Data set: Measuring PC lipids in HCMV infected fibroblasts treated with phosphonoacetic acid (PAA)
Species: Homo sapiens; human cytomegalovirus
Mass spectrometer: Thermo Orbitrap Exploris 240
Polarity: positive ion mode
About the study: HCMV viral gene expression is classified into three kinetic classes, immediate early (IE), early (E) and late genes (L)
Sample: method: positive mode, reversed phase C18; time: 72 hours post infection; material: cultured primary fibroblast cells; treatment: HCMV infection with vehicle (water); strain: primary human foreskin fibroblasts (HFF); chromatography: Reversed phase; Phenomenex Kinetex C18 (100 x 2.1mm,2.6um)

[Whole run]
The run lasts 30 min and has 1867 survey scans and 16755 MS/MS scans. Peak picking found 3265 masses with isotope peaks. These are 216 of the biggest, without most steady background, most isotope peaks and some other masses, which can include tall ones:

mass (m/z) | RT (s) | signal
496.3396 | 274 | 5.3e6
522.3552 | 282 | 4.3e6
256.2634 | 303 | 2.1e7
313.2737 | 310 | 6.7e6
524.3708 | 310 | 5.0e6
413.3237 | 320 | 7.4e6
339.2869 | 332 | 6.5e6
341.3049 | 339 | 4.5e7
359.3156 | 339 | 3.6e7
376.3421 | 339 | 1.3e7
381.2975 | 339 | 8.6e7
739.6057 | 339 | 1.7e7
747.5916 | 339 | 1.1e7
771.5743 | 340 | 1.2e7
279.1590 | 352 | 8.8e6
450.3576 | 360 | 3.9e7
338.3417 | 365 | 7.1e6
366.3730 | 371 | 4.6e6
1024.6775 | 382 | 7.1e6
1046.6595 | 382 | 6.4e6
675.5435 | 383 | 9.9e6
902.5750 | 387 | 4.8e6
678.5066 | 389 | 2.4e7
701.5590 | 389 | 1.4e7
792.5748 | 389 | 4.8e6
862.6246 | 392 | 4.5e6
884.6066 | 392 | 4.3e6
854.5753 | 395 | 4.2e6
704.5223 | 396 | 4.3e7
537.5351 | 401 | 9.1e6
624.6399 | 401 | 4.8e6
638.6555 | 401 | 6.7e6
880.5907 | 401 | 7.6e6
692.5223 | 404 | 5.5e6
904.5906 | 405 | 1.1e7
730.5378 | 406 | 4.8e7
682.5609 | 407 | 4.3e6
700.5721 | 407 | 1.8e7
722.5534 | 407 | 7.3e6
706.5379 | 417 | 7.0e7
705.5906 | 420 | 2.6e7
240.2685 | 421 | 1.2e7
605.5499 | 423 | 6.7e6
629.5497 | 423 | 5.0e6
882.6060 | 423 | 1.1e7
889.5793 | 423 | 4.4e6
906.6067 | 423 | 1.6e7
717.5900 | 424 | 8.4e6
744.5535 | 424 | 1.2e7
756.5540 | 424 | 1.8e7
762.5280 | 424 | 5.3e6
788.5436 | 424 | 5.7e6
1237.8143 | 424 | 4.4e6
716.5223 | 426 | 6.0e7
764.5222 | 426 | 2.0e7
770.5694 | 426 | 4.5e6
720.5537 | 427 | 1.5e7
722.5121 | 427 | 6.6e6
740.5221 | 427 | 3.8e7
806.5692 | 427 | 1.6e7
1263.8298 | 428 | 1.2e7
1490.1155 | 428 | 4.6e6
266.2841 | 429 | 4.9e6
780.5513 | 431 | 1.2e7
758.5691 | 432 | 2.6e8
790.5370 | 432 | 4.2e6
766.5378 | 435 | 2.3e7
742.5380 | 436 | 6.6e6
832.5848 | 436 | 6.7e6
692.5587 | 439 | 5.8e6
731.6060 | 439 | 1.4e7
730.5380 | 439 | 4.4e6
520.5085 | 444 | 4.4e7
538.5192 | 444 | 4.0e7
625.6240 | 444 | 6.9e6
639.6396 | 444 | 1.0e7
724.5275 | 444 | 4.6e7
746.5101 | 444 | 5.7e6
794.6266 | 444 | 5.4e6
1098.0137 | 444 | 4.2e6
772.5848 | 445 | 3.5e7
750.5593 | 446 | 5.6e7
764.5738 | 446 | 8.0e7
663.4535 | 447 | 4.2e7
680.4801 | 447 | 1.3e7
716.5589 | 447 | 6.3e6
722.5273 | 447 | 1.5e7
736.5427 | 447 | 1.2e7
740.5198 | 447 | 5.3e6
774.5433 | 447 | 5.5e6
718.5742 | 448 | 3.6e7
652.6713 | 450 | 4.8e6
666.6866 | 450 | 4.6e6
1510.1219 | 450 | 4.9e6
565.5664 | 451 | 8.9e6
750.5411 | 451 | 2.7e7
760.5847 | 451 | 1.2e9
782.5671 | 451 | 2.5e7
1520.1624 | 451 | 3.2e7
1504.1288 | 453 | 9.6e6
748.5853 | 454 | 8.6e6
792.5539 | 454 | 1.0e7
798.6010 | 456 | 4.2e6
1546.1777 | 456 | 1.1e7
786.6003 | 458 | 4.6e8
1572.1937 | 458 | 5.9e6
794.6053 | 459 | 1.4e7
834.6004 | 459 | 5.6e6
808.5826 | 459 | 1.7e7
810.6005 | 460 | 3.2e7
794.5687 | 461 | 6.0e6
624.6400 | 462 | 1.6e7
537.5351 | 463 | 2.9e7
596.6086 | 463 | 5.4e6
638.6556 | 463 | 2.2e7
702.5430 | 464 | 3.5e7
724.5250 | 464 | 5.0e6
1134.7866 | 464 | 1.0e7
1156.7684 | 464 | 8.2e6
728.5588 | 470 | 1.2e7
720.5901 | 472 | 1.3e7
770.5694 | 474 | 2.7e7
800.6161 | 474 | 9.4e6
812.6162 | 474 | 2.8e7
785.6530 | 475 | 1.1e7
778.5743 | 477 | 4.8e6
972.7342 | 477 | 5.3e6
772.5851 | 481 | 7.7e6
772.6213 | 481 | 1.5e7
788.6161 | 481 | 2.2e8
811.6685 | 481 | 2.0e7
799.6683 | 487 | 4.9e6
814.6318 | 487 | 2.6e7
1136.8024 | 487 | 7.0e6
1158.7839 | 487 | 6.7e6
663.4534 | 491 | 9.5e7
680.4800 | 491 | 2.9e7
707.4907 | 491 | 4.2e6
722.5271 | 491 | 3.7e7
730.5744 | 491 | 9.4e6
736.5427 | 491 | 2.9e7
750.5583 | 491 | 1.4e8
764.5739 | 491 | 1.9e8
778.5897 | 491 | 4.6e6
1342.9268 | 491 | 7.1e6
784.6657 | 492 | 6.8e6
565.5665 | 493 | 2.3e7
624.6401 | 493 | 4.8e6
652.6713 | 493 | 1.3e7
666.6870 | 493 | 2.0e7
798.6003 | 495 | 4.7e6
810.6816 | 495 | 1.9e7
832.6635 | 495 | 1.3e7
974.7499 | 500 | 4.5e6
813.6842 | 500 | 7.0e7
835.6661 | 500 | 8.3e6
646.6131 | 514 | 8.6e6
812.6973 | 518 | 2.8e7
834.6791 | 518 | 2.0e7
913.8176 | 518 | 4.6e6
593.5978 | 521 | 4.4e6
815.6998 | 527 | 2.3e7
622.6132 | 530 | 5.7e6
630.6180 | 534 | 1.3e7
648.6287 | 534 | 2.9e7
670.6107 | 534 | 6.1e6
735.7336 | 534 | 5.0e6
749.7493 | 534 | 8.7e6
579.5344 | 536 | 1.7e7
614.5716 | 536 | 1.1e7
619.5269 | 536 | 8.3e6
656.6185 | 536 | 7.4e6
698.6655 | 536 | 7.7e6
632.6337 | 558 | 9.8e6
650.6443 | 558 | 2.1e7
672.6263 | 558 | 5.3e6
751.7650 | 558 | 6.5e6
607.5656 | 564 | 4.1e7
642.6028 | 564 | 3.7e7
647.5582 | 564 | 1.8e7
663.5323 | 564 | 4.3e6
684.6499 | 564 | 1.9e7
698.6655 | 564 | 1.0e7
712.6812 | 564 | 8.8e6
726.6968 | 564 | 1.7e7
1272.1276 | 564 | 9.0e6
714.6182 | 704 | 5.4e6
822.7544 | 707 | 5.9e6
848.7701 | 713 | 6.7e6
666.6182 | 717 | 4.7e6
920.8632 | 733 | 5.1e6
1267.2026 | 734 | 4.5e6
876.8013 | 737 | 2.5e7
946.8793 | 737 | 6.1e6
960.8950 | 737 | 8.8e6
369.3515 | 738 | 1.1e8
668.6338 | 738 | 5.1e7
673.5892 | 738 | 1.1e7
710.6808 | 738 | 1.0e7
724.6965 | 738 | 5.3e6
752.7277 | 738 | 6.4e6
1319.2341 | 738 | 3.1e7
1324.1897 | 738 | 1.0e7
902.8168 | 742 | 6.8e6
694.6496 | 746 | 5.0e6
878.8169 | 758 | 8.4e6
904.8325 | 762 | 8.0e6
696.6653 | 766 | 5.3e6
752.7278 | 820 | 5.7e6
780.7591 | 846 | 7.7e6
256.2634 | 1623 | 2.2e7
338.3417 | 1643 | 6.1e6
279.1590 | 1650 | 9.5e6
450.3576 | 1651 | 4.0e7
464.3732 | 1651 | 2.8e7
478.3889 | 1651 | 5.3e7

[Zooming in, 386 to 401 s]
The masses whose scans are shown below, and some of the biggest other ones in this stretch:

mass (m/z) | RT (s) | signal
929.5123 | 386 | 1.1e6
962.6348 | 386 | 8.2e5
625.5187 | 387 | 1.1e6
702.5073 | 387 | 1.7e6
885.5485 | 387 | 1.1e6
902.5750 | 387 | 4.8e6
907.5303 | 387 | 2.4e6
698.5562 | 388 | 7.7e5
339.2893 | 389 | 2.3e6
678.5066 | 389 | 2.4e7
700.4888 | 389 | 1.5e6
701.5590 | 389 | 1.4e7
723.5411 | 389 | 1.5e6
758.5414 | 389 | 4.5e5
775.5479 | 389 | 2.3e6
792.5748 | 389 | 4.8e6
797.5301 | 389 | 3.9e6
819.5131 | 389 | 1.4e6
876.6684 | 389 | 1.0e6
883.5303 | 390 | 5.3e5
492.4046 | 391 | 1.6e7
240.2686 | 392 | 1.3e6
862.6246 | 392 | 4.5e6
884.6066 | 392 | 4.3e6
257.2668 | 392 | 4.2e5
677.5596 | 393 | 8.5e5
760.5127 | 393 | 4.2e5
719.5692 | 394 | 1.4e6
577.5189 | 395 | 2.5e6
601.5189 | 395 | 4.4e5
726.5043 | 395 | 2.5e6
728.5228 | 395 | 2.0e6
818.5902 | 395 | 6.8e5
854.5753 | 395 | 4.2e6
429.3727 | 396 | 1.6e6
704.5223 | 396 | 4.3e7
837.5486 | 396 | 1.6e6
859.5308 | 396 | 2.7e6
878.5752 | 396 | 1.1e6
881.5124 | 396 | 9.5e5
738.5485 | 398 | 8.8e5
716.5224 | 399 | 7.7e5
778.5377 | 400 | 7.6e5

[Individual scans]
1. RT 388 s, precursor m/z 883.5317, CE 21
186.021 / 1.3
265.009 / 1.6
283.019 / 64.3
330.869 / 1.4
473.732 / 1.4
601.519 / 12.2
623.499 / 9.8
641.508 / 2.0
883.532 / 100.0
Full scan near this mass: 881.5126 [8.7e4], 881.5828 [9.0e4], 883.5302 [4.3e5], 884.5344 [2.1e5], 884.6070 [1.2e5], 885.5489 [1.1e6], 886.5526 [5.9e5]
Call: Likely formula C45H81O13P ([M+Na]+, ion C45H81NaO13P+). (p = 0.96).
Peak assignments: m/z 283.019 C6H13NaO9P+; m/z 601.519 C39H69O4+; m/z 883.532 C45H81NaO13P+ (precursor)

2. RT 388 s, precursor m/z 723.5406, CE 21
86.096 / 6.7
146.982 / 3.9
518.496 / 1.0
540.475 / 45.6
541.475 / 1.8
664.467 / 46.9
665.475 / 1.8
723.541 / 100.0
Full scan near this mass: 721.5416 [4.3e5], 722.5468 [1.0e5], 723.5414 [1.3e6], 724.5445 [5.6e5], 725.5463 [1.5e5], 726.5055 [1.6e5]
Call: [M+Na]+ of SM 34:2;O2, C39H77N2O6P. (p = 0.98).
Peak assignments: m/z 86.096 C5H12N+; m/z 146.982 C2H5NaO4P+; m/z 540.475 C34H63NNaO2+; m/z 664.467 C36H68NNaO6P+ loss of C3H9N; m/z 723.541 C39H77N2NaO6P+ (precursor)

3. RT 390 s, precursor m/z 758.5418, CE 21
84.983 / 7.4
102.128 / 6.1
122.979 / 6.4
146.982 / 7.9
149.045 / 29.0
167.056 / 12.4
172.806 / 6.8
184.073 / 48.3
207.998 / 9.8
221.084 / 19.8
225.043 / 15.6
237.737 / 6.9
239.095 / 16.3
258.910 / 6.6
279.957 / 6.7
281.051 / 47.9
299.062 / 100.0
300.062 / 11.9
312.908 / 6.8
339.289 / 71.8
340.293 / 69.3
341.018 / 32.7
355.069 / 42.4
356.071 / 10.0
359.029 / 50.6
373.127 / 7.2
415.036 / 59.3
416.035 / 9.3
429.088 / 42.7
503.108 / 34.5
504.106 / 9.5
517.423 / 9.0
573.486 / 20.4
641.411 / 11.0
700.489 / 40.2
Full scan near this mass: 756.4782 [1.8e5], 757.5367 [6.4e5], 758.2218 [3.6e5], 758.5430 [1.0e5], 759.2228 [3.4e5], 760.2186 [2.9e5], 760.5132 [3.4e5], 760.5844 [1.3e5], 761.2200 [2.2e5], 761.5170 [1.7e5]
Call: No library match. No confident formula. The spectrum may be mixed.

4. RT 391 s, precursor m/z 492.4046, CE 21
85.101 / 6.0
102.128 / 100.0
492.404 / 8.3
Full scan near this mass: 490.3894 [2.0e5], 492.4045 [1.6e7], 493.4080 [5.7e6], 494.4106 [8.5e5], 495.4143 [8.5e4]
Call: Tentatively CCCCCCNC(=O)CCC(C)C1CCC2C3C(O)CC4CC(O)CCC4(C)C3CC(O)C12C (C30H53NO4, [M+H]+). (p = 0.51).
Peak assignments: m/z 85.101 C6H13+; m/z 102.128 C6H16N+; m/z 492.404 C30H54NO4+ (precursor)
Candidates for C30H53NO4 [M+H]+, with the chance of each: 0.51 CCCCCCNC(=O)CCC(C)C1CCC2C3C(O)CC4CC(O)CCC4(C)C3CC(O)C12C; 0.04 CCCCCCNC(=O)CCC(C)C1CCC2C3C(O)C(O)C4CC(O)CCC4(C)C3CCC12C (in silico); 0.45 not listed

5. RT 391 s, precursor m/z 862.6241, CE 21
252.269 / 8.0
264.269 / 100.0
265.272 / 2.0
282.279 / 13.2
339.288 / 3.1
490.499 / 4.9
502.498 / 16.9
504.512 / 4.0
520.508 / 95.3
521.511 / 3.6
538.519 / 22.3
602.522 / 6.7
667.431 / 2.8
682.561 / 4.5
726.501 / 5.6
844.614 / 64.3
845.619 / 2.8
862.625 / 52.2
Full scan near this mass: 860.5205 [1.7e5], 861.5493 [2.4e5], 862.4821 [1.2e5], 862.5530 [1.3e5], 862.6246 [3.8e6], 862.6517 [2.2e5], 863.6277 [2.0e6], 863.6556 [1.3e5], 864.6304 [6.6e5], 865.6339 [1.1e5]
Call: The ion is C46H88NO13+. (p = 1.00).
Peak assignments: m/z 252.269 C17H34N+; m/z 264.269 C18H34N+; m/z 282.279 C18H36NO+; m/z 490.499 C33H64NO+; m/z 502.498 C34H64NO+; m/z 504.512 C34H66NO+; m/z 520.508 C34H66NO2+; m/z 538.519 C34H68NO3+; m/z 682.561 C40H76NO7+; m/z 726.501 C36H72NO13+; m/z 844.614 C46H86NO12+ loss of H2O; m/z 862.625 C46H88NO13+ (precursor)

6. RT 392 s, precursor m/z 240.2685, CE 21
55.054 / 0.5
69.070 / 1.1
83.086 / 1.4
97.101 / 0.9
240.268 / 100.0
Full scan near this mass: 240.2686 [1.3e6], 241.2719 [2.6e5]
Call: The ion is C16H34N+. (p = 1.00).
Peak assignments: m/z 55.054 C4H7+; m/z 69.070 C5H9+; m/z 83.086 C6H11+; m/z 97.101 C7H13+; m/z 240.268 C16H34N+ (precursor)

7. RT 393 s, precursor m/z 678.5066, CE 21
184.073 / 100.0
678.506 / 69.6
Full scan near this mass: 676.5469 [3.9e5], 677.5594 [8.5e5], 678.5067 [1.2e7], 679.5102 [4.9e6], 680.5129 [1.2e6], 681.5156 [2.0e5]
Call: Likely formula C36H72NO8P ([M+H]+, ion C36H73NO8P+). (p = 1.00).
Peak assignments: m/z 184.073 C5H15NO4P+; m/z 678.506 C36H73NO8P+ (precursor)

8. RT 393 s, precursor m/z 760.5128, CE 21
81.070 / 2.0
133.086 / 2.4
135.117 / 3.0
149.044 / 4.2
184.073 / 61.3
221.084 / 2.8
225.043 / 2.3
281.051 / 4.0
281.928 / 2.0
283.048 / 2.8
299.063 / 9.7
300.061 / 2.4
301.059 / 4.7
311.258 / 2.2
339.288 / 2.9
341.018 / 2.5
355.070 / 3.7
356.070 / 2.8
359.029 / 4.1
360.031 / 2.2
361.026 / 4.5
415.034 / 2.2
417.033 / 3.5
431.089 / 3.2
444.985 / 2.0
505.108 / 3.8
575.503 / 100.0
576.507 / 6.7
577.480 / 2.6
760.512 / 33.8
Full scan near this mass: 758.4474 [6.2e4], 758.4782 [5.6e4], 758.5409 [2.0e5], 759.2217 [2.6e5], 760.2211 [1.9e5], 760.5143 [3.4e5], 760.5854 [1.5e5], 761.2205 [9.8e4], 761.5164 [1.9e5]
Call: PS 34:2, C40H74NO10P, [M+H]+; phosphatidylserine by its class-specific fragments.
Peak assignments: m/z 149.044 C5H9O5+; m/z 575.503 C37H67O4+; m/z 760.512 C40H75NO10P+ (precursor)

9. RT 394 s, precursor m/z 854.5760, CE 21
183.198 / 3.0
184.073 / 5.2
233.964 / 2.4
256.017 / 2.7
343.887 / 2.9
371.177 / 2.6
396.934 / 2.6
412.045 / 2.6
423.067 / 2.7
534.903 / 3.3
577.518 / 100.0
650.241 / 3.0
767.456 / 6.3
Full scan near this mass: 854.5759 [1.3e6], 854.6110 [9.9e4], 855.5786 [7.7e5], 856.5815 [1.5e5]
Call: Fragments are those of a phosphatidylinositol. Mass fits PI 34:1, C43H81O13P, as [M+NH4]+.
Peak assignments: m/z 577.518 C37H69O4+

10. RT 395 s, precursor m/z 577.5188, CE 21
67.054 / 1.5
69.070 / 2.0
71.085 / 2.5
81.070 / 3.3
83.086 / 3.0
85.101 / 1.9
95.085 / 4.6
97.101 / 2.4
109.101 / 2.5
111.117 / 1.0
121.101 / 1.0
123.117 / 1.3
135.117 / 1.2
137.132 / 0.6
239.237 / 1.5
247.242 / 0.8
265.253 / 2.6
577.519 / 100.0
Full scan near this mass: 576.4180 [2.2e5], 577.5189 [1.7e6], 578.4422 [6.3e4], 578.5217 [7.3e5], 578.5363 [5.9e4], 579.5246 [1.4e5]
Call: Elutes with scan 9, which has this ion among its fragments, so it may be a piece formed before the scan. Without that clue: The ion is C37H69O4+. (p = 1.00).
Peak assignments: m/z 67.054 C5H7+; m/z 69.070 C5H9+; m/z 71.085 C5H11+; m/z 81.070 C6H9+; m/z 83.086 C6H11+; m/z 85.101 C6H13+; m/z 95.085 C7H11+; m/z 97.101 C7H13+; m/z 109.101 C8H13+; m/z 111.117 C8H15+; m/z 121.101 C9H13+; m/z 123.117 C9H15+; m/z 135.117 C10H15+; m/z 137.132 C10H17+; m/z 239.237 C16H31O+; m/z 247.242 C18H31+; m/z 265.253 C18H33O+; m/z 577.519 C37H69O4+ (precursor)

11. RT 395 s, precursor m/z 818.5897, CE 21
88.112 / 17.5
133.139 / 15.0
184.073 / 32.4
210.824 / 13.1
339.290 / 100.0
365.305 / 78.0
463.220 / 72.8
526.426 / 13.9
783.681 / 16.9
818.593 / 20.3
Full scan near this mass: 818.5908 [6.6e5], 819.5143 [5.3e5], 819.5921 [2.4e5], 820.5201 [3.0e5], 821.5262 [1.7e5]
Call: The ion is C44H85NO10P+. (p = 0.99).
Peak assignments: m/z 184.073 C5H15NO4P+; m/z 339.290 C21H39O3+; m/z 365.305 C23H41O3+; m/z 818.593 C44H85NO10P+ (precursor)

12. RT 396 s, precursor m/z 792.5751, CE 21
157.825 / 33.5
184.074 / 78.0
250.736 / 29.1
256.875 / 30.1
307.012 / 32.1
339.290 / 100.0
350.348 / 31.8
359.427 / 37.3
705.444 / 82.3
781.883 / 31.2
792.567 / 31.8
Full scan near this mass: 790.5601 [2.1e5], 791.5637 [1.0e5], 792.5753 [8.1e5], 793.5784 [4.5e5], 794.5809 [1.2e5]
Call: Ion formula probably C42H83NO10P+.

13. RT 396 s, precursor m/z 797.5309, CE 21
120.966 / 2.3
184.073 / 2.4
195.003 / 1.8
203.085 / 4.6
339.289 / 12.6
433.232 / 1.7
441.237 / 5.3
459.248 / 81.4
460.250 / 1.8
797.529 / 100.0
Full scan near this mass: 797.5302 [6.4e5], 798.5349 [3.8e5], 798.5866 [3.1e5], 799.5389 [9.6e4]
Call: Elutes with scan 12, and together they fit one molecule, C42H79O10P, as [M+NH4]+ there and [M+Na]+ here. That would make the ion C42H79NaO10P+.
Peak assignments: m/z 203.085 C16H11+; m/z 339.289 C21H39O3+; m/z 441.237 C21H39NaO6P+; m/z 459.248 C21H41NaO7P+; m/z 797.529 C42H79NaO10P+ (precursor)

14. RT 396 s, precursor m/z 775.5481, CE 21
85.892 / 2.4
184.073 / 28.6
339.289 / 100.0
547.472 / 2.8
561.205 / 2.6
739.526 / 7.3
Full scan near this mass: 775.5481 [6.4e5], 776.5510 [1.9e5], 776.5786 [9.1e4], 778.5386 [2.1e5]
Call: Appears at about the same time as scan 12, and together they fit one molecule, C42H79O10P, as [M+NH4]+ there and [M+H]+ here. That would make the ion C42H80O10P+.
Peak assignments: m/z 339.289 C21H39O3+; m/z 739.526 C42H76O8P+ loss of 2 H2O

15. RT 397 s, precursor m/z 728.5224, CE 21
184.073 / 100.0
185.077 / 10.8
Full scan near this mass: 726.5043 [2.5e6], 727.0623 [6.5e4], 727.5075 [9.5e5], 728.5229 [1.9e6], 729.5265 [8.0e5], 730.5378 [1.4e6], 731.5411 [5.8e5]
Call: Likely formula C40H74NO8P ([M+H]+, ion C40H75NO8P+). (p = 0.82).
Peak assignments: m/z 184.073 C5H15NO4P+

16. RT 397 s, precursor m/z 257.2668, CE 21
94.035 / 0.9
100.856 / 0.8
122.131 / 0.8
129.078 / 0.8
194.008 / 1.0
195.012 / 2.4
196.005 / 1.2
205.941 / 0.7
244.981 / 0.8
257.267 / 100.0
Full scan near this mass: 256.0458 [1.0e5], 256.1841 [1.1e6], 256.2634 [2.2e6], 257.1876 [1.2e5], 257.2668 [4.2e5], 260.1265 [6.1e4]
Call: The ion is C16H34NO+. What was isolated is the M+1 isotope of that ion.

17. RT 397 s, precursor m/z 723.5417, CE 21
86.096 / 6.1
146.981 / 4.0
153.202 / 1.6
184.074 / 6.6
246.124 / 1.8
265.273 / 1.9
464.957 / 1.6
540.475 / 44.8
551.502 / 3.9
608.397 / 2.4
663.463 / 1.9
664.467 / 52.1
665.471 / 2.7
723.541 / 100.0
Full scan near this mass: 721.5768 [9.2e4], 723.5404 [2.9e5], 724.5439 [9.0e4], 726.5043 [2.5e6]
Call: A weak lead: SM 34:2;O2, C39H77N2O6P, [M+Na]+. (p = 0.54).
Peak assignments: m/z 86.096 C5H12N+; m/z 146.981 C2H5NaO4P+; m/z 540.475 C34H63NNaO2+; m/z 664.467 C36H68NNaO6P+ loss of C3H9N; m/z 723.541 C39H77N2NaO6P+ (precursor)

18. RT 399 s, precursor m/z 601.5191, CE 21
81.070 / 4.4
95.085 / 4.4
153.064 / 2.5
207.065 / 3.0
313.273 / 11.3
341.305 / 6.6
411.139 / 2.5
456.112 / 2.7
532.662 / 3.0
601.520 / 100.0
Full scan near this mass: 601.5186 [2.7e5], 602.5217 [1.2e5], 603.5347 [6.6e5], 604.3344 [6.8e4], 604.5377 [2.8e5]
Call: Ion formula probably C39H69O4+. (p = 0.80). Class: Glycerolipids.
Peak assignments: m/z 81.070 C6H9+; m/z 95.085 C7H11+; m/z 207.065 C11H11O4+; m/z 313.273 C19H37O3+; m/z 341.305 C21H41O3+; m/z 601.520 C39H69O4+ (precursor)

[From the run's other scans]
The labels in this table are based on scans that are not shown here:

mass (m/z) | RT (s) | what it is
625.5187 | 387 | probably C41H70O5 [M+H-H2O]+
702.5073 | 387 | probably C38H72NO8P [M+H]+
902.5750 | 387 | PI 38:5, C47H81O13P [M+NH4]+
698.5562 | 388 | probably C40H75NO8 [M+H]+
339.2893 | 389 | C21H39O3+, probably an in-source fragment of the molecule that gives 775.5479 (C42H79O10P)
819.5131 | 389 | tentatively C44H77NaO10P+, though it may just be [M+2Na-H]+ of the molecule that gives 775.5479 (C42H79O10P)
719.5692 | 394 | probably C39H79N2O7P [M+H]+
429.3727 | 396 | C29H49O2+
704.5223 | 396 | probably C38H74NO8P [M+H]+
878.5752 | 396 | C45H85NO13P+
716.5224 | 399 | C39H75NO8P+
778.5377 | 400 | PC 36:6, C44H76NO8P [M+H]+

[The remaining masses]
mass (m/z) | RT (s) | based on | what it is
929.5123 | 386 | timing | probably [M+2Na-H]+ of the molecule that gives 902.5750 (PI 38:5)
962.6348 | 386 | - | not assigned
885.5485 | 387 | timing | probably [M+H]+ of the molecule that gives 902.5750 (PI 38:5)
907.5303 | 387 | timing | probably [M+Na]+ of the molecule that gives 902.5750 (PI 38:5)
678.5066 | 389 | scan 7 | probably C36H72NO8P [M+H]+
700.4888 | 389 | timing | probably [M+Na]+ of the molecule that gives 678.5066 (C36H72NO8P)
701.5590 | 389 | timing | probably [M+H]+ of the molecule that gives 723.5411 (SM 34:2;O2)
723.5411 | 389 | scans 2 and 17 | SM 34:2;O2, C39H77N2O6P [M+Na]+
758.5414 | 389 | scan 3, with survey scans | probably an isotope peak of 757.5374
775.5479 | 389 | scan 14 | probably C42H79O10P [M+H]+
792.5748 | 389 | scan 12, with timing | probably [M+NH4]+ of the molecule that gives 775.5479 (C42H79O10P)
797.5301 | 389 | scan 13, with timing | probably [M+Na]+ of the molecule that gives 775.5479 (C42H79O10P)
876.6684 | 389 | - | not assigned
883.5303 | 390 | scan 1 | probably C45H81O13P [M+Na]+
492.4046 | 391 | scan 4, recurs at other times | tentatively CCCCCCNC(=O)CCC(C)C1CCC2C3C(O)CC4CC(O)CCC4(C)C3CC(O)C12C, C30H53NO4 [M+H]+ (perhaps background, or a peak's tail)
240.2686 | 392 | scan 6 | C16H34N+
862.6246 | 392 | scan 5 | C46H88NO13+
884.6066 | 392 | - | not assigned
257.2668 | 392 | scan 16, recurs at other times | perhaps an isotope peak of C16H34NO+ (perhaps background, or a peak's tail)
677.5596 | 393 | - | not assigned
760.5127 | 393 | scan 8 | PS 34:2, C40H74NO10P [M+H]+
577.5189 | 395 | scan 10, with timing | C37H69O4+, probably an in-source fragment of the molecule that gives 854.5753 (PI 34:1)
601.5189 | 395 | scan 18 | tentatively C39H69O4+
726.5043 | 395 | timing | probably [M+Na]+ of the molecule that gives 704.5223 (C38H74NO8P)
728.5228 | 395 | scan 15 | probably C40H74NO8P [M+H]+
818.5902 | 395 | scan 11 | C44H85NO10P+
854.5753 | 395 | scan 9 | PI 34:1, C43H81O13P [M+NH4]+
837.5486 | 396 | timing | probably [M+H]+ of the molecule that gives 854.5753 (PI 34:1)
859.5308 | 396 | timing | probably [M+Na]+ of the molecule that gives 854.5753 (PI 34:1)
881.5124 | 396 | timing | probably [M+2Na-H]+ of the molecule that gives 854.5753 (PI 34:1)
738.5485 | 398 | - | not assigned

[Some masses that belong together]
- At 387 s, 4 masses probably come from one molecule, PI 38:5 (C47H81O13P): 902.5750 [M+NH4]+, 885.5485 [M+H]+, 907.5303 [M+Na]+ and 929.5123 [M+2Na-H]+.
- At 389 s, 2 masses probably come from one molecule, SM 34:2;O2 (C39H77N2O6P): 723.5411 [M+Na]+ and 701.5590 [M+H]+.
- At 389 s, 2 masses probably come from one molecule, C36H72NO8P: 678.5066 [M+H]+ and 700.4888 [M+Na]+.
- At 389 s, 4 masses probably come from one molecule, C42H79O10P: 775.5479 [M+H]+, 797.5301 [M+Na]+, 792.5748 [M+NH4]+ and 339.2893 fragment.
- At 395 s, 5 masses probably come from one molecule, PI 34:1 (C43H81O13P): 854.5753 [M+NH4]+, 837.5486 [M+H]+, 859.5308 [M+Na]+, 881.5124 [M+2Na-H]+ and 577.5189 fragment.
- At 396 s, 2 masses probably come from one molecule, C38H74NO8P: 704.5223 [M+H]+ and 726.5043 [M+Na]+.